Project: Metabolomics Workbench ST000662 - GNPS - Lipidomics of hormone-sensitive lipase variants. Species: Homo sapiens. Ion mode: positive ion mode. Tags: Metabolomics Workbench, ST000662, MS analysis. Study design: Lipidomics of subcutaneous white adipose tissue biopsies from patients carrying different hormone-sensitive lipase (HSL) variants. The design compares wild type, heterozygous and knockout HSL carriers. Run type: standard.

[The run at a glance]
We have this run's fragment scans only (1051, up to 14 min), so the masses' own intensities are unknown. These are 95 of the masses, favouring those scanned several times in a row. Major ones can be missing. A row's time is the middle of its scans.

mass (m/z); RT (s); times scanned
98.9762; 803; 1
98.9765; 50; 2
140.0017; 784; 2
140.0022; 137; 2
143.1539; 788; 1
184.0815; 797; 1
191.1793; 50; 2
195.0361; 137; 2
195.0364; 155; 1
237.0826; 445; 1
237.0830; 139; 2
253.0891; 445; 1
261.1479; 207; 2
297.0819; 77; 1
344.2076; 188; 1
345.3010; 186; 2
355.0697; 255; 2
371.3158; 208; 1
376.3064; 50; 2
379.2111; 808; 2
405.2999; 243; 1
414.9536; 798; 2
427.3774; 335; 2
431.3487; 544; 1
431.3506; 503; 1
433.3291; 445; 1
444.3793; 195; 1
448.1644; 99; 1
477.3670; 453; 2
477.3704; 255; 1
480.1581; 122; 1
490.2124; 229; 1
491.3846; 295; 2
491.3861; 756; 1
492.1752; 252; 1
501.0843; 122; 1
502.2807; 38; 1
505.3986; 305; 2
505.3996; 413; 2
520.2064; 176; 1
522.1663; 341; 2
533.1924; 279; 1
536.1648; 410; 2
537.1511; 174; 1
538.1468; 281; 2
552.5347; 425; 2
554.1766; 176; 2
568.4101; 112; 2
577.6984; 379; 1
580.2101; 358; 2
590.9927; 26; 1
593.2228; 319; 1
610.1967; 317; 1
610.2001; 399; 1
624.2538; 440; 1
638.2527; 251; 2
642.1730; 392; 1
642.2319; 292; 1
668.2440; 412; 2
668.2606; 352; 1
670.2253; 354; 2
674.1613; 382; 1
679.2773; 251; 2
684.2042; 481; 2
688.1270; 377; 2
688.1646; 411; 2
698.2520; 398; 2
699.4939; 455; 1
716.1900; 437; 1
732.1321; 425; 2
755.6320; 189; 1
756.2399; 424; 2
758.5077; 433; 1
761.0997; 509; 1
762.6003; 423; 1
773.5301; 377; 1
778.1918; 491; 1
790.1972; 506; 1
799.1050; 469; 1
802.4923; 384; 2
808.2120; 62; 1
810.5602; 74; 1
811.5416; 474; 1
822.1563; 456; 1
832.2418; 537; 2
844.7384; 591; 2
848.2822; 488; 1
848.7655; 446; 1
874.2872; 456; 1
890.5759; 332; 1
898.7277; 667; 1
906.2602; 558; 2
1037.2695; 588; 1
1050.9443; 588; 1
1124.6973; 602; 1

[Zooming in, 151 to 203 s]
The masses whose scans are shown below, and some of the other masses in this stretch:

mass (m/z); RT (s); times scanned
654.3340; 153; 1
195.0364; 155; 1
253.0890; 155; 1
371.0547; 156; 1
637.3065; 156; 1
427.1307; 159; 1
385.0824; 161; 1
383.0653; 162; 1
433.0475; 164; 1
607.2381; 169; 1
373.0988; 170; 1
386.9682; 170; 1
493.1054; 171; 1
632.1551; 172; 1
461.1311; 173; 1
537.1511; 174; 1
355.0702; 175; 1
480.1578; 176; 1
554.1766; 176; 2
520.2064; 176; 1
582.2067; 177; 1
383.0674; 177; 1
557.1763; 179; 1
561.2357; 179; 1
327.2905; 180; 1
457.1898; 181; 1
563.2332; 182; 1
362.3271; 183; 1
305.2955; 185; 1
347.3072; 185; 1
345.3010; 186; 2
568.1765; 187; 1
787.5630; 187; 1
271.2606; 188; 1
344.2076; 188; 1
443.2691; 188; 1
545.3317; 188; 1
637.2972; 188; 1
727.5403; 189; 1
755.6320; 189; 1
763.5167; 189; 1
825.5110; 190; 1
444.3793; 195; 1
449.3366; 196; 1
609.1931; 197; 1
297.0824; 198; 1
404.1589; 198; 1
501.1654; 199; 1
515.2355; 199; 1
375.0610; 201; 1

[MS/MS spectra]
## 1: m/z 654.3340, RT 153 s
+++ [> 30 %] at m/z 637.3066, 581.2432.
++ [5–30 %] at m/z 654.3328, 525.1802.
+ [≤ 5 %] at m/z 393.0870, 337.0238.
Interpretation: [M+NH4]+ of C33H50O8P2; best candidate, uncertain: CC(C)(C)c1ccc(OP2(=O)OCC3(CO2)COP(=O)(Oc2ccc(C(C)(C)C)cc2C(C)(C)C)OC3)c(C(C)(C)C)c1. This scan alone may not settle the call.
Candidates for C33H50O8P2 [M+NH4]+, with the chance of each:
CC(C)(C)c1ccc(OP2(=O)OCC3(CO2)COP(=O)(Oc2ccc(C(C)(C)C)cc2C(C)(C)C)OC3)c(C(C)(C)C)c1 0.56
not listed 0.44
Peak assignments:
654.3328 C33H54NO8P2+ precursor
637.3066 C33H51O8P2+ (NH3 lost)
581.2432 C29H43O8P2+ (C4H11N lost)
525.1802 C25H35O8P2+

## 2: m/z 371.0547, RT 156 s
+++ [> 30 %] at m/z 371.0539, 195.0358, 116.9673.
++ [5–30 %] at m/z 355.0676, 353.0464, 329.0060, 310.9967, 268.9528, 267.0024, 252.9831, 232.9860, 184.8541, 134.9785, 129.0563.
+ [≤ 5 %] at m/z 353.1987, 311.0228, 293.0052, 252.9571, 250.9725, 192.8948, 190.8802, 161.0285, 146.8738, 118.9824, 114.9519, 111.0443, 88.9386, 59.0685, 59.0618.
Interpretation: Likely metal adduct ion.

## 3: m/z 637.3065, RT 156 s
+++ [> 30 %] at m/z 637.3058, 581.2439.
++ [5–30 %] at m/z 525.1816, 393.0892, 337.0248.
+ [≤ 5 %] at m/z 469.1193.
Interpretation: Appears at about the same time as scan 1, and together they fit one molecule, C33H50O8P2, as [M+NH4]+ there and [M+H]+ here. That would make the ion C33H51O8P2+.
Peak assignments:
637.3058 C33H51O8P2+ precursor
581.2439 C29H43O8P2+ (C4H8 lost)
525.1816 C25H35O8P2+
469.1193 C21H27O8P2+
393.0892 C15H23O8P2+

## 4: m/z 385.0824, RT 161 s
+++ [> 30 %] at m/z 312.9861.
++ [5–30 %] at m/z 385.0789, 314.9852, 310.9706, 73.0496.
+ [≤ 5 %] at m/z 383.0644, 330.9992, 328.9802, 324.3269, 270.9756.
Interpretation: Likely inorganic or metal-containing ion.

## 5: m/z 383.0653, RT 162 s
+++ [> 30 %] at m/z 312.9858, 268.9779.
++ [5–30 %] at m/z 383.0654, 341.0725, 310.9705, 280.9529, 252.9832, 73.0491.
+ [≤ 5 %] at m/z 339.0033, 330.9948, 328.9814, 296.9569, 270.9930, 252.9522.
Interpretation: Likely inorganic or metal-containing ion.

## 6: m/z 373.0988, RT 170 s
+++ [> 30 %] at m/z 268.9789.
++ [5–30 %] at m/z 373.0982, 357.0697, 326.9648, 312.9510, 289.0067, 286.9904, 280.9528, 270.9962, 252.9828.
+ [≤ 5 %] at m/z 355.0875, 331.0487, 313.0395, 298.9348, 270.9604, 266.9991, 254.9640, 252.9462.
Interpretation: Likely metal adduct ion.

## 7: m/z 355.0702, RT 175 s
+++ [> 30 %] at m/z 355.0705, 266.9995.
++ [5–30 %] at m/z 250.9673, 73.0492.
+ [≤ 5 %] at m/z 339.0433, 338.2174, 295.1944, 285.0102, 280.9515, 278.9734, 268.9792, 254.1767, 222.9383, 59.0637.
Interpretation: Likely siloxane background ion.

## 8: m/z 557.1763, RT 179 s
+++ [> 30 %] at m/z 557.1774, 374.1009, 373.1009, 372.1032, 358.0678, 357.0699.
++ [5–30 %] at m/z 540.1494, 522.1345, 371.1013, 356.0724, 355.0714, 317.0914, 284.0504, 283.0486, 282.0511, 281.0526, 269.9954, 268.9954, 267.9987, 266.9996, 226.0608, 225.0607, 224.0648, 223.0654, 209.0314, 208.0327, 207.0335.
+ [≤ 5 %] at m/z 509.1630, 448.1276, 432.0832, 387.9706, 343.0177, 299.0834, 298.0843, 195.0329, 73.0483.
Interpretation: Neutral losses: NH3 to 540.1494. Tentative formulas, best first: C24H33N2O11S+, score 0.12.

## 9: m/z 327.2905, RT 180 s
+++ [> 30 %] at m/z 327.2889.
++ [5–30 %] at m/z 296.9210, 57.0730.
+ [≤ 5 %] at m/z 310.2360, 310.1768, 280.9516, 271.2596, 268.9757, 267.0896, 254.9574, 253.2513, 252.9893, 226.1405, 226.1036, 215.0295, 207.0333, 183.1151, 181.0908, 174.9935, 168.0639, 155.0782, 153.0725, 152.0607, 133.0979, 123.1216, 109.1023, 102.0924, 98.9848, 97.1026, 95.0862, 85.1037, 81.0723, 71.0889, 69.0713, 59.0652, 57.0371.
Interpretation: Tentative composition C20H39O3+. Another ion of the same compound would help confirm this.

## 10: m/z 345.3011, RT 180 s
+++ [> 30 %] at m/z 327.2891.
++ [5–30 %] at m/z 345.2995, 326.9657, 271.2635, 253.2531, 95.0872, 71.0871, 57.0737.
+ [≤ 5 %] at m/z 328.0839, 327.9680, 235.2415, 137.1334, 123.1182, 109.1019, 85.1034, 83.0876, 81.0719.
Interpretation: Tentatively the lipid MG 17:0 (C20H40O4, [M+H]+).
Peak assignments:
345.2995 C20H41O4+ precursor
327.2891 C20H39O3+ (H2O lost)
271.2635 C17H35O2+ (C3H6O2 lost)
253.2531 C17H33O+ (C3H8O3 lost)
109.1019 C8H13+
71.0871 C5H11+

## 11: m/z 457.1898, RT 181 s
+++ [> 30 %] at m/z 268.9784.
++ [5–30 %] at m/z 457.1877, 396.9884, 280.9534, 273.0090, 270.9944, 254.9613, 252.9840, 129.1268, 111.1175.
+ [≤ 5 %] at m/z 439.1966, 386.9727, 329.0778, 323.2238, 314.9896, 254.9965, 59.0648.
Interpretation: By mass alone: 111.1175 C8H15+. Tentative formulas, best first: C23H29N4O4S+, score 0.09.

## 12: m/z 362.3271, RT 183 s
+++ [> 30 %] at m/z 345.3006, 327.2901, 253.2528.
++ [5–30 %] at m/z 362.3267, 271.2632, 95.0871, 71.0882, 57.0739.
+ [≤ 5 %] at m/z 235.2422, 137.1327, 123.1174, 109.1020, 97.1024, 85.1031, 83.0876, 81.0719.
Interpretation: Comes out with scan 10, and together they fit one molecule, C20H40O4, as [M+H]+ there and [M+NH4]+ here. Likely the lipid MG 17:0 (C20H40O4, [M+NH4]+).
Peak assignments:
362.3267 C20H44NO4+ precursor
345.3006 C20H41O4+ (NH3 lost)
327.2901 C20H39O3+ (H2O + NH3 lost)
271.2632 C17H35O2+ (C3H9NO2 lost)
253.2528 C17H33O+
95.0871 C7H11+

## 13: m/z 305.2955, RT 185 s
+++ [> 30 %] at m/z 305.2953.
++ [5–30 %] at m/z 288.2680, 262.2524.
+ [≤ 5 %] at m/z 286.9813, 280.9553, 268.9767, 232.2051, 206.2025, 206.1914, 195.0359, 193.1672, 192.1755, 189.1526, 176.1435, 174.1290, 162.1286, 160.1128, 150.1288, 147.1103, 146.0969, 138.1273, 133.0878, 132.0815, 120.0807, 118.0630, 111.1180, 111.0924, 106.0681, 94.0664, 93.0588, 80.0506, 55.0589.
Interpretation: Ion formula C20H37N2+; adduct and structure open.
Peak assignments:
305.2953 C20H37N2+ precursor
288.2680 C20H34N+ (NH3 lost)
262.2524 C18H32N+ (C2H5N lost)
232.2051 C16H26N+ (C4H11N lost)
206.1914 C14H24N+ (C6H13N lost)
176.1435 C12H18N+
162.1286 C11H16N+
150.1288 C10H16N+
146.0969 C10H12N+
132.0815 C9H10N+
120.0807 C8H10N+
111.0924 C6H11N2+
94.0664 C6H8N+

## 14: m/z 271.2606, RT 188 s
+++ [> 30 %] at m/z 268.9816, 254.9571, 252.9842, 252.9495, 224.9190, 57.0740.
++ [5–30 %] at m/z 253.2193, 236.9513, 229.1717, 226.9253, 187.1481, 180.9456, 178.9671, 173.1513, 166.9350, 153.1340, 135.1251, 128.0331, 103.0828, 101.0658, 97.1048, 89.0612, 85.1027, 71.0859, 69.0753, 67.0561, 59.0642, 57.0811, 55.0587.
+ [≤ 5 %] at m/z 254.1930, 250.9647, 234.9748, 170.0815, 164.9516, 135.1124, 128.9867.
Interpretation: By mass alone: 71.0859 C5H11+.

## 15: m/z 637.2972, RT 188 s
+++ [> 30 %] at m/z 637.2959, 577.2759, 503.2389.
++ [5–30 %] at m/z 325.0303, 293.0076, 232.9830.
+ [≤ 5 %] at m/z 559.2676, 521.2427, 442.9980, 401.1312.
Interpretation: Tentative composition C34H46NaO10+.
Peak assignments:
637.2959 C34H46NaO10+ precursor
577.2759 C32H42NaO8+ (C2H4O2 lost)

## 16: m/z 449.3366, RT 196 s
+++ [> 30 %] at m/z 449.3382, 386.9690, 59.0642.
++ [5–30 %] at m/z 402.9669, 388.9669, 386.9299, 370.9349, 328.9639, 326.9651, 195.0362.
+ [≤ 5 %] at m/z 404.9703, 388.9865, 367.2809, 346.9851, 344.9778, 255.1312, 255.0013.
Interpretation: Tentative composition C26H45N2O4+. Another ion of the same compound would help confirm this. Much of the strong signal is not assigned to this ion.

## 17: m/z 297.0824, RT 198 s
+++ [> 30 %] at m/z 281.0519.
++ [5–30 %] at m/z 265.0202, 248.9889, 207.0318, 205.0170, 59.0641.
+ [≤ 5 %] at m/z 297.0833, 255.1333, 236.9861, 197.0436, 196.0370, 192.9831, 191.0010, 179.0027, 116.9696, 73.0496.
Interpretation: Likely siloxane background ion.

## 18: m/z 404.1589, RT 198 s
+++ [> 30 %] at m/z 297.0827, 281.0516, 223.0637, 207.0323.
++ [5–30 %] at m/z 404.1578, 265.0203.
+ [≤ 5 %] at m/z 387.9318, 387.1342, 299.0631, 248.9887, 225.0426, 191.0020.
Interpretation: Likely siloxane background ion.

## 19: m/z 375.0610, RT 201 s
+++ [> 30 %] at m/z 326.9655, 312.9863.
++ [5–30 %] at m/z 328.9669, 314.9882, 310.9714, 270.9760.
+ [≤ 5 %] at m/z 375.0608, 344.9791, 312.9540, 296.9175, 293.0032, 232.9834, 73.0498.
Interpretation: Likely inorganic or metal-containing ion.

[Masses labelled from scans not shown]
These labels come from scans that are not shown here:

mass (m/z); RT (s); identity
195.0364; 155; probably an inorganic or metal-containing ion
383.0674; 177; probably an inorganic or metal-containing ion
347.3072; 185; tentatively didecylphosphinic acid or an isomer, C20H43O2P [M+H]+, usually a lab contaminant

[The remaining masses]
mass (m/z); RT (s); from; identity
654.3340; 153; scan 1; tentatively CC(C)(C)c1ccc(OP2(=O)OCC3(CO2)COP(=O)(Oc2ccc(C(C)(C)C)cc2C(C)(C)C)OC3)c(C(C)(C)C)c1, C33H50O8P2 [M+NH4]+, usually a lab contaminant
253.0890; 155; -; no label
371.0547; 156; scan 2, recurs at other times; probably a metal adduct ion (perhaps background, or a peak's tail)
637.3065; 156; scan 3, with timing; probably [M+H]+ of the molecule that gives 654.3340 (C33H50O8P2), usually a lab contaminant
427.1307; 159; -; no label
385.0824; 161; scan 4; probably an inorganic or metal-containing ion
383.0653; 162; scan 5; probably an inorganic or metal-containing ion
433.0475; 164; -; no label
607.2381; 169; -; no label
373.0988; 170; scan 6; probably a metal adduct ion
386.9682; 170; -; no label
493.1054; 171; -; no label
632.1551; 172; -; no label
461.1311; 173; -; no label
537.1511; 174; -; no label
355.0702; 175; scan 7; probably a siloxane background ion
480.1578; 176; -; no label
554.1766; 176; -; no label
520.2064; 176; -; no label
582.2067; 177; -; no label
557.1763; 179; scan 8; no label
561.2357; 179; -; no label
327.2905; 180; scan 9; tentatively C20H39O3+
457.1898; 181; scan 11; no label
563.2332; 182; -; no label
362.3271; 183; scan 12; likely MG 17:0, C20H40O4 [M+NH4]+
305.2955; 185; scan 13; C20H37N2+
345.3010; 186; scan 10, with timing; probably [M+H]+ of the molecule that gives 362.3271 (likely MG 17:0)
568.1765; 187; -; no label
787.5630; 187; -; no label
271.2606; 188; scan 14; no label
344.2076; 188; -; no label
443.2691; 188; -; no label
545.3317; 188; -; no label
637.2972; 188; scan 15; tentatively C34H46NaO10+
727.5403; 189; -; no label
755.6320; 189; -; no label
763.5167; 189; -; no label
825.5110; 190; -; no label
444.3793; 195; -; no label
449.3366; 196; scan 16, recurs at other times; tentatively C26H45N2O4+ (the spectrum may be mixed) (perhaps background, or a peak's tail)
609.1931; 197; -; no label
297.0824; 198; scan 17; probably a siloxane background ion
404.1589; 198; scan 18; probably a siloxane background ion
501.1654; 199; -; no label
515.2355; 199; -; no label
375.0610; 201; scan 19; probably an inorganic or metal-containing ion

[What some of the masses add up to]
- At 153 s, 2 masses probably come from one molecule, tentatively CC(C)(C)c1ccc(OP2(=O)OCC3(CO2)COP(=O)(Oc2ccc(C(C)(C)C)cc2C(C)(C)C)OC3)c(C(C)(C)C)c1 (C33H50O8P2), usually a lab contaminant: 654.3340 [M+NH4]+ and 637.3065 [M+H]+.
- At 183 s, 2 masses probably come from one molecule, likely MG 17:0 (C20H40O4): 362.3271 [M+NH4]+ and 345.3010 [M+H]+.